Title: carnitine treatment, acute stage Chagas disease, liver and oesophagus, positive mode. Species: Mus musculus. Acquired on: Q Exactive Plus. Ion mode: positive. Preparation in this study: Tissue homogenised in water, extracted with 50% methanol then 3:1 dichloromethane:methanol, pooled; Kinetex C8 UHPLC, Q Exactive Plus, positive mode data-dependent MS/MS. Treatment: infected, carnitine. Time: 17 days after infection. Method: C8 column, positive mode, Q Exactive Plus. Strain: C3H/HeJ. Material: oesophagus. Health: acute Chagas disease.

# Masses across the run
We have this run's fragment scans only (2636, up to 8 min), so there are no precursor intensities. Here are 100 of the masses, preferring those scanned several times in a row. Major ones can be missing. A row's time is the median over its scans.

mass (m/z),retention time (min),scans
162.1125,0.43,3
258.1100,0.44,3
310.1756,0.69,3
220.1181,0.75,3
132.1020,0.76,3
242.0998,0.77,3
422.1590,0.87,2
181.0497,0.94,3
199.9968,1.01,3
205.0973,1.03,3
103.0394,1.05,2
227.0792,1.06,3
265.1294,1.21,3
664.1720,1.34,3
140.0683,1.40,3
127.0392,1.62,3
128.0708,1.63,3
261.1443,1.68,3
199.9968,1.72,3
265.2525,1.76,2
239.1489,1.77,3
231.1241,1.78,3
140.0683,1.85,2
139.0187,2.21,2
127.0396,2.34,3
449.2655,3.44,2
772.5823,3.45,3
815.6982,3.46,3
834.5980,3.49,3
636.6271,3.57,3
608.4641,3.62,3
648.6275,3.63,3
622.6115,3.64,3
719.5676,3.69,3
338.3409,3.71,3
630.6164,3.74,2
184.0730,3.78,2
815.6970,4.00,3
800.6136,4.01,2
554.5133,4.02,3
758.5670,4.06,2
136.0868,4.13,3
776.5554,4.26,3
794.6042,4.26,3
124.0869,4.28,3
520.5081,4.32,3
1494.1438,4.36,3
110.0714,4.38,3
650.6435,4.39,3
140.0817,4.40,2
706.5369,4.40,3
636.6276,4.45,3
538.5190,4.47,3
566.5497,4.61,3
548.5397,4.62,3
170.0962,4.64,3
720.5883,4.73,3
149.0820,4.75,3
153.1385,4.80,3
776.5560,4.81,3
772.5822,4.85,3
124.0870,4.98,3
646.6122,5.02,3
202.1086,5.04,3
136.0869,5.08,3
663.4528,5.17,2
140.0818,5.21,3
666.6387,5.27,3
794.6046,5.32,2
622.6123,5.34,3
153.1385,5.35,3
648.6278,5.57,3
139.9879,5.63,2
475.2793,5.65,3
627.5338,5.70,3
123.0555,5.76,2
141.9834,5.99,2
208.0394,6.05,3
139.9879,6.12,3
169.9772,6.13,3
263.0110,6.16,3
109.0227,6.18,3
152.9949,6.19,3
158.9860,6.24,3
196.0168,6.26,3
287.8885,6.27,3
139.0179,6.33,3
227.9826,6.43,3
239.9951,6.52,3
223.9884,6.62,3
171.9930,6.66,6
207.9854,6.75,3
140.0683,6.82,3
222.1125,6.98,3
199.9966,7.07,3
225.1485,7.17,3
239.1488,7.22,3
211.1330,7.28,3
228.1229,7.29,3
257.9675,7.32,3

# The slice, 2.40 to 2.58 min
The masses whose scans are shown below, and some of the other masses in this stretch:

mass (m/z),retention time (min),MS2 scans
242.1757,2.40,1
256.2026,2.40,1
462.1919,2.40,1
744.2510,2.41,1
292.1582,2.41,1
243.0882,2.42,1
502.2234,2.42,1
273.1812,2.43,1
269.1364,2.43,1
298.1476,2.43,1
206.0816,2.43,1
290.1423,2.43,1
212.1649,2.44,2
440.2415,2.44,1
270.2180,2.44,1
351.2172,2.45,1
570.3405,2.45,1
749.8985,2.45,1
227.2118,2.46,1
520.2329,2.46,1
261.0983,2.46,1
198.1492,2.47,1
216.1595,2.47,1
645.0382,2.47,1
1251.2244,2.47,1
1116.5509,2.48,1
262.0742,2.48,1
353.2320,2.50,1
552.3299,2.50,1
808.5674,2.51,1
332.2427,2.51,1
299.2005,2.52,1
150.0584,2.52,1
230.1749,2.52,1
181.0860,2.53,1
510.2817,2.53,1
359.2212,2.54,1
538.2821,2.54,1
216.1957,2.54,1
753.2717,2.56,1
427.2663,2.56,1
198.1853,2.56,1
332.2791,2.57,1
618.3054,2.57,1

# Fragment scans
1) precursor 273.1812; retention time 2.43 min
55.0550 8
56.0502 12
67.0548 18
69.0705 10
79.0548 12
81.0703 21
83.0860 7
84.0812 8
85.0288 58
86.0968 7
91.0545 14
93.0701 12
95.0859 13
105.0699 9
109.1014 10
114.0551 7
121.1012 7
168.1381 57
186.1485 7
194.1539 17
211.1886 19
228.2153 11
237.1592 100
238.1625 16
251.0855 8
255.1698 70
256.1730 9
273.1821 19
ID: Candidate ion formulas, none certain: C13H25N2O4+, score 0.88. If right, neutral C13H24N2O4, [M+H]+. Under C13H25N2O4+: assigned product ions: 255.1698 C13H23N2O3+, 237.1592 C13H21N2O2+, 194.1539 C12H20NO+, 186.1485 C10H20NO2+, 168.1381 C10H18NO+, 121.1012 C9H13+, 114.0551 C5H8NO2+, 109.1014 C8H13+, 105.0699 C8H9+, 95.0859 C7H11+, 93.0701 C7H9+, 91.0545 C7H7+, 86.0968 C5H12N+, 85.0288 C4H5O2+, 84.0812 C5H10N+, 83.0860 C6H11+, 81.0703 C6H9+, 79.0548 C6H7+, 69.0705 C5H9+, 67.0548 C5H7+, 56.0502 C3H6N+, 55.0550 C4H7+. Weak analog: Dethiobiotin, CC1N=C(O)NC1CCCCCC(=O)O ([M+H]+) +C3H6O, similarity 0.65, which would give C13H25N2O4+.

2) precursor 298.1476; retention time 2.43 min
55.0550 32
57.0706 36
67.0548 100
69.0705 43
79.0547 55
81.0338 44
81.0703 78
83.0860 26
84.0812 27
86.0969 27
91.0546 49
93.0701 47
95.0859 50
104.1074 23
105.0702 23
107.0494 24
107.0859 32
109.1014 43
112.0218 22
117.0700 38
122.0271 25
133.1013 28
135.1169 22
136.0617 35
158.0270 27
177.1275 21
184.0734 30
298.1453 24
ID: Candidate ion formulas, none certain: C11H24NO8+, score 0.62; C15H24NO3S+, score 0.19. Under C11H24NO8+: fragment formulas: 135.1169 C10H15+, 133.1013 C10H13+, 117.0700 C9H9+, 109.1014 C8H13+, 107.0859 C8H11+, 107.0494 C7H7O+, 105.0702 C8H9+, 104.1074 C5H14NO+, 95.0859 C7H11+, 93.0701 C7H9+, 91.0546 C7H7+, 86.0969 C5H12N+, 84.0812 C5H10N+, 83.0860 C6H11+, 81.0703 C6H9+, 81.0338 C5H5O+, 79.0547 C6H7+, 69.0705 C5H9+, 67.0548 C5H7+, 57.0706 C4H9+, 55.0550 C4H7+.

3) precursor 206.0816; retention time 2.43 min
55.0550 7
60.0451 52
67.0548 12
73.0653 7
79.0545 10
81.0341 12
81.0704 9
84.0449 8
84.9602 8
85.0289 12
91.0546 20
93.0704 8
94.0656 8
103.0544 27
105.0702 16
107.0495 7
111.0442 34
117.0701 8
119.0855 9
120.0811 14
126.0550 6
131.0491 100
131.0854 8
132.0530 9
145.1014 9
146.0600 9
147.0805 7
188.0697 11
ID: Ion C11H12NO3+, likely [M+H]+ of C11H11NO3; structure open. (p = 0.79).
Ranked candidates for C11H11NO3 [M+H]+:
  N-Cinnamoylglycine, O=C(O)CNC(=O)C=Cc1ccccc1 0.17
  other 0.83
Assigned peaks:
  147.0805 C10H11O+ loss of CHNO2
  146.0600 C9H8NO+ loss of C2H4O2
  131.0854 C10H11+ loss of CHNO3
  131.0491 C9H7O+ loss of C2H5NO2
  126.0550 C6H8NO2+ loss of C5H4O
  120.0811 C8H10N+ loss of C3H2O3
  119.0855 C9H11+ loss of C2HNO3
  117.0701 C9H9+ loss of C2H3NO3
  111.0442 C6H7O2+ loss of C5H5NO
  107.0495 C7H7O+ loss of C4H5NO2
  105.0702 C8H9+
  103.0544 C8H7+
  94.0656 C6H8N+
  93.0704 C7H9+
  91.0546 C7H7+
  85.0289 C4H5O2+
  84.0449 C4H6NO+
  81.0704 C6H9+
  81.0341 C5H5O+
  79.0545 C6H7+
  67.0548 C5H7+
  60.0451 C2H6NO+
  55.0550 C4H7+

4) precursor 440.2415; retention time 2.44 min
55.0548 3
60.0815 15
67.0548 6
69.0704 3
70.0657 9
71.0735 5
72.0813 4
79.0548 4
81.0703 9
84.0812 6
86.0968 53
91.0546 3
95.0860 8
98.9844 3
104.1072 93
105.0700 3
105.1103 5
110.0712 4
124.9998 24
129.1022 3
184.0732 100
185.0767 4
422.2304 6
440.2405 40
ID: A weak lead: PC 11:0, C19H38NO8P, [M+H]+. (p = 0.94).
Assigned peaks:
  440.2405 C19H39NO8P+ (precursor)
  422.2304 C19H37NO7P+ loss of H2O
  184.0732 C5H15NO4P+
  124.9998 C2H6O4P+
  104.1072 C5H14NO+
  95.0860 C7H11+
  86.0968 C5H12N+
  84.0812 C5H10N+
  81.0703 C6H9+
  70.0657 C4H8N+
  67.0548 C5H7+
  60.0815 C3H10N+

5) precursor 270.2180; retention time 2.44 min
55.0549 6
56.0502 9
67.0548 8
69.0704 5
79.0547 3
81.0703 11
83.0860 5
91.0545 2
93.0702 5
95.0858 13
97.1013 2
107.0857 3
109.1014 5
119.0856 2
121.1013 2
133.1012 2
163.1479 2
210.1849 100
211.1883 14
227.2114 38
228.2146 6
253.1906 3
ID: Ion C14H28N3O2+, likely [M+H]+ of C14H27N3O2; structure open. (p = 0.88).
Assigned peaks:
  227.2114 C13H27N2O+ loss of HNCO
  210.1849 C13H24NO+ loss of CH4N2O
  109.1014 C8H13+
  95.0858 C7H11+
  93.0702 C7H9+
  83.0860 C6H11+
  81.0703 C6H9+
  69.0704 C5H9+
  67.0548 C5H7+
  56.0502 C3H6N+
  55.0549 C4H7+

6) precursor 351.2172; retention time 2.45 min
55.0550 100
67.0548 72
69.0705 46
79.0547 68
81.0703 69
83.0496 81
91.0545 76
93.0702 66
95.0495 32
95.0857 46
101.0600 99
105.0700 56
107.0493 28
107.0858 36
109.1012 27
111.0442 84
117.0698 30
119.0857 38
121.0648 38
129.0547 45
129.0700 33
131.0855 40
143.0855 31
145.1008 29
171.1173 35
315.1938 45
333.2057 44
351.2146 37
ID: By mass alone: 171.1173 C13H15+, 145.1008 C11H13+, 143.0855 C11H11+, 131.0855 C10H11+, 129.0700 C10H9+, 119.0857 C9H11+, 117.0698 C9H9+, 109.1012 C8H13+, 107.0858 C8H11+, 105.0700 C8H9+, 101.0600 C5H9O2+, 95.0857 C7H11+, 95.0495 C6H7O+, 93.0702 C7H9+, 91.0545 C7H7+, 83.0496 C5H7O+, 81.0703 C6H9+, 79.0547 C6H7+, 69.0705 C5H9+, 67.0548 C5H7+, 55.0550 C4H7+. Often a marker: 91.0545 (benzyl or tropylium); isomers are possible.

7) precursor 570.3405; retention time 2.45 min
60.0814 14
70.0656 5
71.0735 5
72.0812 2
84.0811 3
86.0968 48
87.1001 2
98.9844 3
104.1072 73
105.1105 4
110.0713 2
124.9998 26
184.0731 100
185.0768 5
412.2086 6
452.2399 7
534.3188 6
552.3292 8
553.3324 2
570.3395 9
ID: A weak lead: LPC 18:1;O3, C26H52NO10P, [M+H]+. (p = 0.93).
Assigned peaks:
  570.3395 C26H53NO10P+ (precursor)
  552.3292 C26H51NO9P+ loss of H2O
  534.3188 C26H49NO8P+ loss of 2 H2O
  452.2399 C20H39NO8P+
  412.2086 C17H35NO8P+
  184.0731 C5H15NO4P+
  124.9998 C2H6O4P+
  104.1072 C5H14NO+
  86.0968 C5H12N+
  70.0656 C4H8N+
  60.0814 C3H10N+

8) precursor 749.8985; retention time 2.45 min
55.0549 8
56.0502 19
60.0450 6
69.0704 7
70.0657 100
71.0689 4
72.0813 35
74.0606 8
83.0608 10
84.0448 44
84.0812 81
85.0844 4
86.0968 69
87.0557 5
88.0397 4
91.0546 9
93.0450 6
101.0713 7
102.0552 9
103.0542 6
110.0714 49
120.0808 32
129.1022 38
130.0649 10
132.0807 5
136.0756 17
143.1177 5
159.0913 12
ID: By mass alone: 159.0913 C10H11N2+, 132.0807 C9H10N+, 130.0649 C9H8N+, 120.0808 C8H10N+, 103.0542 C8H7+, 102.0552 C4H8NO2+, 101.0713 C4H9N2O+, 93.0450 C5H5N2+, 91.0546 C7H7+, 87.0557 C3H7N2O+, 86.0968 C5H12N+, 84.0812 C5H10N+, 84.0448 C4H6NO+, 83.0608 C4H7N2+, 74.0606 C3H8NO+, 72.0813 C4H10N+, 70.0657 C4H8N+, 69.0704 C5H9+, 60.0450 C2H6NO+, 56.0502 C3H6N+, 55.0549 C4H7+. Often a marker: 120.0808 (phenylalanine immonium), 86.0968 (leucine or isoleucine immonium), 84.0812 (lysine or pipecolate immonium); isomers are possible.

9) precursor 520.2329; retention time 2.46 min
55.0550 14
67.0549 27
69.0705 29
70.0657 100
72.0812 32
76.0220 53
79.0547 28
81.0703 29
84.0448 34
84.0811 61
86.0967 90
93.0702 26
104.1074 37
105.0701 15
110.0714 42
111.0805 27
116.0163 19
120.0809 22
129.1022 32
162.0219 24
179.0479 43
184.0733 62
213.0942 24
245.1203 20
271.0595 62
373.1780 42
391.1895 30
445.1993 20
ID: By mass alone: 120.0809 C8H10N+, 105.0701 C8H9+, 104.1074 C5H14NO+, 93.0702 C7H9+, 86.0967 C5H12N+, 84.0811 C5H10N+, 84.0448 C4H6NO+, 81.0703 C6H9+, 79.0547 C6H7+, 72.0812 C4H10N+, 70.0657 C4H8N+, 69.0705 C5H9+, 67.0549 C5H7+, 55.0550 C4H7+. Often a marker: 120.0809 (phenylalanine immonium), 104.1074 (choline), 84.0811 (lysine or pipecolate immonium); isomers are possible.

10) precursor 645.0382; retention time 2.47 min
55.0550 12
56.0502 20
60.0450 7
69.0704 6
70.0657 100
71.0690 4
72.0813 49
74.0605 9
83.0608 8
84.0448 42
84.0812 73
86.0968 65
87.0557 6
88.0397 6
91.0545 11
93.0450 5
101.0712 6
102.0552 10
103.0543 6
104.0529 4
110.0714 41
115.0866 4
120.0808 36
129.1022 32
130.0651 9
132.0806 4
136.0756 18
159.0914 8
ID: By mass alone: 159.0914 C10H11N2+, 130.0651 C9H8N+, 120.0808 C8H10N+, 103.0543 C8H7+, 102.0552 C4H8NO2+, 101.0712 C4H9N2O+, 93.0450 C5H5N2+, 91.0545 C7H7+, 88.0397 C3H6NO2+, 87.0557 C3H7N2O+, 86.0968 C5H12N+, 84.0812 C5H10N+, 84.0448 C4H6NO+, 83.0608 C4H7N2+, 74.0605 C3H8NO+, 72.0813 C4H10N+, 70.0657 C4H8N+, 69.0704 C5H9+, 60.0450 C2H6NO+, 56.0502 C3H6N+, 55.0550 C4H7+. Often a marker: 120.0808 (phenylalanine immonium), 84.0812 (lysine or pipecolate immonium), 84.0448 (glutamate or glutamine fragment); isomers are possible.

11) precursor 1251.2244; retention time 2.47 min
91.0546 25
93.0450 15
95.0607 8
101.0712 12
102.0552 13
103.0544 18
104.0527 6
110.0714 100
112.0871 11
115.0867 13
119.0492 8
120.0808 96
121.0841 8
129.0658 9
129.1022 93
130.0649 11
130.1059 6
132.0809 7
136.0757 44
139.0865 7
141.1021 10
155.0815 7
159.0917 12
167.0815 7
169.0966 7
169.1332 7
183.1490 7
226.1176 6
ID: By mass alone: 159.0917 C10H11N2+, 132.0809 C9H10N+, 130.0649 C9H8N+, 129.0658 C5H9N2O2+, 120.0808 C8H10N+, 115.0867 C5H11N2O+, 103.0544 C8H7+, 102.0552 C4H8NO2+, 101.0712 C4H9N2O+, 95.0607 C5H7N2+, 93.0450 C5H5N2+, 91.0546 C7H7+. Often a marker: 120.0808 (phenylalanine immonium), 91.0546 (benzyl or tropylium); isomers are possible.

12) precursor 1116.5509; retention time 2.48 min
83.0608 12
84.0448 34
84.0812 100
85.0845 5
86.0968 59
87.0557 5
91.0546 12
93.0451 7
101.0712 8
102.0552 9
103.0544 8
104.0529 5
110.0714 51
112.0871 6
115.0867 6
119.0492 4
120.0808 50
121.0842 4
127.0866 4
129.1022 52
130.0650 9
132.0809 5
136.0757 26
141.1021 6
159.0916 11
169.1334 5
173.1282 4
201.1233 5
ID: By mass alone: 159.0916 C10H11N2+, 132.0809 C9H10N+, 130.0650 C9H8N+, 120.0808 C8H10N+, 115.0867 C5H11N2O+, 103.0544 C8H7+, 102.0552 C4H8NO2+, 101.0712 C4H9N2O+, 93.0451 C5H5N2+, 91.0546 C7H7+, 87.0557 C3H7N2O+, 86.0968 C5H12N+, 84.0812 C5H10N+, 84.0448 C4H6NO+, 83.0608 C4H7N2+. Often a marker: 120.0808 (phenylalanine immonium), 86.0968 (leucine or isoleucine immonium), 84.0812 (lysine or pipecolate immonium); isomers are possible.

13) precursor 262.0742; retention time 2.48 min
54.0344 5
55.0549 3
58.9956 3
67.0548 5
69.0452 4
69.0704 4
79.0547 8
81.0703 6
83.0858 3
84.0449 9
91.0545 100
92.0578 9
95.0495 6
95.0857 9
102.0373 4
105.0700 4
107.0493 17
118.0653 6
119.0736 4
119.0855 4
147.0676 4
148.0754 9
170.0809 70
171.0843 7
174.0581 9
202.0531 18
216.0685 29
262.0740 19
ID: Precursor loses CH2O2 to 216.0685, C2H4O2 to 202.0531. Candidate ion formulas, none certain: C10H16NO5S+, score 0.90. If right, neutral C10H15NO5S, [M+H]+. Under C10H16NO5S+: peaks explained: 216.0685 C9H14NO3S+, 202.0531 C8H12NO3S+, 174.0581 C7H12NO2S+, 170.0809 C8H12NO3+, 148.0754 C9H10NO+, 119.0855 C9H11+, 118.0653 C8H8N+, 107.0493 C7H7O+, 105.0700 C8H9+, 95.0857 C7H11+, 95.0495 C6H7O+, 91.0545 C7H7+, 84.0449 C4H6NO+, 81.0703 C6H9+, 79.0547 C6H7+, 67.0548 C5H7+, 54.0344 C3H4N+.

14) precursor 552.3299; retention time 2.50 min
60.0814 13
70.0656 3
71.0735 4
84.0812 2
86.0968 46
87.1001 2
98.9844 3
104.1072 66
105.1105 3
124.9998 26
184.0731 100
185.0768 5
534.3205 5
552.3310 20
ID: Appears at about the same time as scan 7, and together they fit one molecule, C26H52NO10P, as [M+H]+ there and [M+H-H2O]+ here. Without that clue: A weak lead: LPC 18:2;O2, C26H50NO9P, [M+H]+. (p = 0.90).
Assigned peaks:
  552.3310 C26H51NO9P+ (precursor)
  534.3205 C26H49NO8P+ loss of H2O
  184.0731 C5H15NO4P+
  124.9998 C2H6O4P+
  104.1072 C5H14NO+
  86.0968 C5H12N+
  60.0814 C3H10N+

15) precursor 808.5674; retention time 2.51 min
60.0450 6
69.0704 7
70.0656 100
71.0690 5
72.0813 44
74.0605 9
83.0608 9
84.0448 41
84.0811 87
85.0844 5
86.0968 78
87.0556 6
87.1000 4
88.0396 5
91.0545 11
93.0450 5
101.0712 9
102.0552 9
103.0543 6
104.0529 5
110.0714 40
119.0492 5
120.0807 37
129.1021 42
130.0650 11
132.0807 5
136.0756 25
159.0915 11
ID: By mass alone: 159.0915 C10H11N2+, 132.0807 C9H10N+, 130.0650 C9H8N+, 120.0807 C8H10N+, 103.0543 C8H7+, 102.0552 C4H8NO2+, 101.0712 C4H9N2O+, 91.0545 C7H7+, 88.0396 C3H6NO2+, 87.0556 C3H7N2O+, 86.0968 C5H12N+, 84.0811 C5H10N+, 84.0448 C4H6NO+, 83.0608 C4H7N2+, 74.0605 C3H8NO+, 72.0813 C4H10N+, 70.0656 C4H8N+, 69.0704 C5H9+, 60.0450 C2H6NO+. Often a marker: 120.0807 (phenylalanine immonium), 86.0968 (leucine or isoleucine immonium), 84.0811 (lysine or pipecolate immonium); isomers are possible.

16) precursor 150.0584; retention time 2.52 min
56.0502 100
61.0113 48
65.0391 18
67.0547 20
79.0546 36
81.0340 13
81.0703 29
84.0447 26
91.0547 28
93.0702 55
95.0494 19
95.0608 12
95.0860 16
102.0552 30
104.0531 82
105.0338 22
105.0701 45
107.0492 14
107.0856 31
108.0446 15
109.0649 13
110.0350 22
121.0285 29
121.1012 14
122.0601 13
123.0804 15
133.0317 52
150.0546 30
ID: [M+H]+ of C5H11NO2S: Methionine, CSCCC(N)C(=O)O.

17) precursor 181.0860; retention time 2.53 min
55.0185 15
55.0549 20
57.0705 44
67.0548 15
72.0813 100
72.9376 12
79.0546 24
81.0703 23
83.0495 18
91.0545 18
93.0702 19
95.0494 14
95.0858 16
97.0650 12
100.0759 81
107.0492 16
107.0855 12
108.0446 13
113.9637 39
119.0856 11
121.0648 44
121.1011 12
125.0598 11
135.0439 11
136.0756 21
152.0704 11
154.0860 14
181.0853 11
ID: Composition C10H13O3+; not identified further. (p = 0.98).
Assigned peaks:
  181.0853 C10H13O3+ (precursor)
  135.0439 C8H7O2+ loss of C2H6O
  125.0598 C7H9O2+ loss of C3H4O
  121.0648 C8H9O+ loss of C2H4O2
  119.0856 C9H11+ loss of CH2O3
  107.0855 C8H11+ loss of C2H2O3
  107.0492 C7H7O+ loss of C3H6O2
  97.0650 C6H9O+ loss of C4H4O2
  95.0858 C7H11+ loss of C3H2O3
  95.0494 C6H7O+ loss of C4H6O2
  93.0702 C7H9+ loss of C3H4O3
  91.0545 C7H7+ loss of C3H6O3
  83.0495 C5H7O+ loss of C5H6O2
  81.0703 C6H9+
  79.0546 C6H7+
  67.0548 C5H7+
  57.0705 C4H9+
  55.0549 C4H7+
  55.0185 C3H3O+

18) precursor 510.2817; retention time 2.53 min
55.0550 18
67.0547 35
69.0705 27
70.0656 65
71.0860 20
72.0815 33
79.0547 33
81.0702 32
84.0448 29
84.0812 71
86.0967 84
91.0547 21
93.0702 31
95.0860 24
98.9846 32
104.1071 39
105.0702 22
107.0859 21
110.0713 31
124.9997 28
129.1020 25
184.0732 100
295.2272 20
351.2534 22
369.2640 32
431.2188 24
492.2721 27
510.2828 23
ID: Best ion formula, uncertain: C23H45NO9P+. Another ion of the same compound would help confirm this. (p = 0.55).
Assigned peaks:
  510.2828 C23H45NO9P+ (precursor)
  492.2721 C23H43NO8P+ loss of H2O
  431.2188 C21H36O7P+
  369.2640 C21H37O5+
  351.2534 C21H35O4+
  295.2272 C18H31O3+
  184.0732 C5H15NO4P+
  124.9997 C2H6O4P+
  107.0859 C8H11+
  105.0702 C8H9+
  104.1071 C5H14NO+
  98.9846 H4O4P+
  95.0860 C7H11+
  93.0702 C7H9+
  91.0547 C7H7+
  86.0967 C5H12N+
  84.0812 C5H10N+
  84.0448 C4H6NO+
  81.0702 C6H9+
  79.0547 C6H7+
  72.0815 C4H10N+
  71.0860 C5H11+
  70.0656 C4H8N+
  69.0705 C5H9+
  67.0547 C5H7+
  55.0550 C4H7+

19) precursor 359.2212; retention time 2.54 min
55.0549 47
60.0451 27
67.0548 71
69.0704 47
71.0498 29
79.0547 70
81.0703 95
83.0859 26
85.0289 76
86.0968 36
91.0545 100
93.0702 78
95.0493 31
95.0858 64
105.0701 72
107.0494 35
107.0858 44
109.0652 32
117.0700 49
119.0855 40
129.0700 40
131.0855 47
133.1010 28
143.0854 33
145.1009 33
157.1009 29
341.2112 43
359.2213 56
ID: Precursor loses H2O to 341.2112. By mass alone: 157.1009 C12H13+, 145.1009 C11H13+, 143.0854 C11H11+, 133.1010 C10H13+, 131.0855 C10H11+, 129.0700 C10H9+, 119.0855 C9H11+, 117.0700 C9H9+, 109.0652 C7H9O+, 107.0858 C8H11+, 105.0701 C8H9+, 95.0858 C7H11+, 93.0702 C7H9+, 91.0545 C7H7+, 86.0968 C5H12N+, 85.0289 C4H5O2+, 83.0859 C6H11+, 81.0703 C6H9+, 79.0547 C6H7+, 71.0498 C4H7O+, 69.0704 C5H9+, 67.0548 C5H7+, 60.0451 C2H6NO+, 55.0549 C4H7+. Often a marker: 91.0545 (benzyl or tropylium), 86.0968 (leucine or isoleucine immonium); isomers are possible.

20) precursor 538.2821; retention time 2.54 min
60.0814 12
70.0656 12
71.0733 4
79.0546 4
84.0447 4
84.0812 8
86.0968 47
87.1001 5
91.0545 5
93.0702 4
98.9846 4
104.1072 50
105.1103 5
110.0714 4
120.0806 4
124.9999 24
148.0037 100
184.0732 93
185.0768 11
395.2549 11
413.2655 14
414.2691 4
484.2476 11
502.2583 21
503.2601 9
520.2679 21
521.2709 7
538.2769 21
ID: By mass alone: 104.1072 C5H14NO+, 91.0545 C7H7+, 86.0968 C5H12N+, 84.0812 C5H10N+, 70.0656 C4H8N+, 60.0814 C3H10N+. Often a marker: 104.1072 (choline); isomers are possible. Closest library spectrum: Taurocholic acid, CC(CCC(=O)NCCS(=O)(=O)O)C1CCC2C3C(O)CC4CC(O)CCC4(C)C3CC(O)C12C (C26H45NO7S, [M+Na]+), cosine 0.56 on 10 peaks; too weak to name it.

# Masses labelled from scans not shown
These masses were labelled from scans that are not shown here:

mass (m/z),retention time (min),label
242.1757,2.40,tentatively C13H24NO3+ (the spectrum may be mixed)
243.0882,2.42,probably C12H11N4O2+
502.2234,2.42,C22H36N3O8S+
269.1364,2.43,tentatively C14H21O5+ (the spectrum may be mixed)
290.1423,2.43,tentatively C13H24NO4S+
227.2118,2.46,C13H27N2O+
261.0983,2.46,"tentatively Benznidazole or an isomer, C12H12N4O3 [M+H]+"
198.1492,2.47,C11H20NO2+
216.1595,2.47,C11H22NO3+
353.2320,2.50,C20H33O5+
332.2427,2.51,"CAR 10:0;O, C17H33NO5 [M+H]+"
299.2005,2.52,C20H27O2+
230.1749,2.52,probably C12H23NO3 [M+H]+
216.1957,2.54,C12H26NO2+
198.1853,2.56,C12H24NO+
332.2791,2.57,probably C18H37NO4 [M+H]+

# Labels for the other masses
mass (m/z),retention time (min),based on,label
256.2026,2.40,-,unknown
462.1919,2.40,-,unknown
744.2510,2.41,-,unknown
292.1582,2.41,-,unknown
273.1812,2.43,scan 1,unknown
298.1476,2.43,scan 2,unknown
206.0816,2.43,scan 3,probably C11H11NO3 [M+H]+
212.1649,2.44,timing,probably [M+H-H2O]+ of the molecule that gives 230.1749 (C12H23NO3)
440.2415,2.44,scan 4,"tentatively PC 11:0, C19H38NO8P [M+H]+"
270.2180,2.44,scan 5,probably C14H27N3O2 [M+H]+
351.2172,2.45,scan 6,unknown
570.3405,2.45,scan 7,"tentatively LPC 18:1;O3, C26H52NO10P [M+H]+"
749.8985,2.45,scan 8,unknown
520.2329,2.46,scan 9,unknown
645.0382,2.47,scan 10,unknown
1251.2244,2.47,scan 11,unknown
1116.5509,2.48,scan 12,unknown
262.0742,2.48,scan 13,unknown
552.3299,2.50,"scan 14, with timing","tentatively LPC 18:2;O2, C26H50NO9P [M+H]+, though it may just be [M+H-H2O]+ of the molecule that gives 570.3405 (tentatively LPC 18:1;O3)"
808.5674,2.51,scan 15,unknown
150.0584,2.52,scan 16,"likely Methionine, C5H11NO2S [M+H]+"
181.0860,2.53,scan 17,C10H13O3+
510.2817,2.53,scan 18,tentatively C23H45NO9P+
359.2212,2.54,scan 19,unknown
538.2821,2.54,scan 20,unknown
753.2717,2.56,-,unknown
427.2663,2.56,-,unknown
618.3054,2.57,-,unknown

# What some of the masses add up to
- At 2.52 min, 2 masses probably come from one molecule, C12H23NO3: 230.1749 [M+H]+ and 212.1649 [M+H-H2O]+.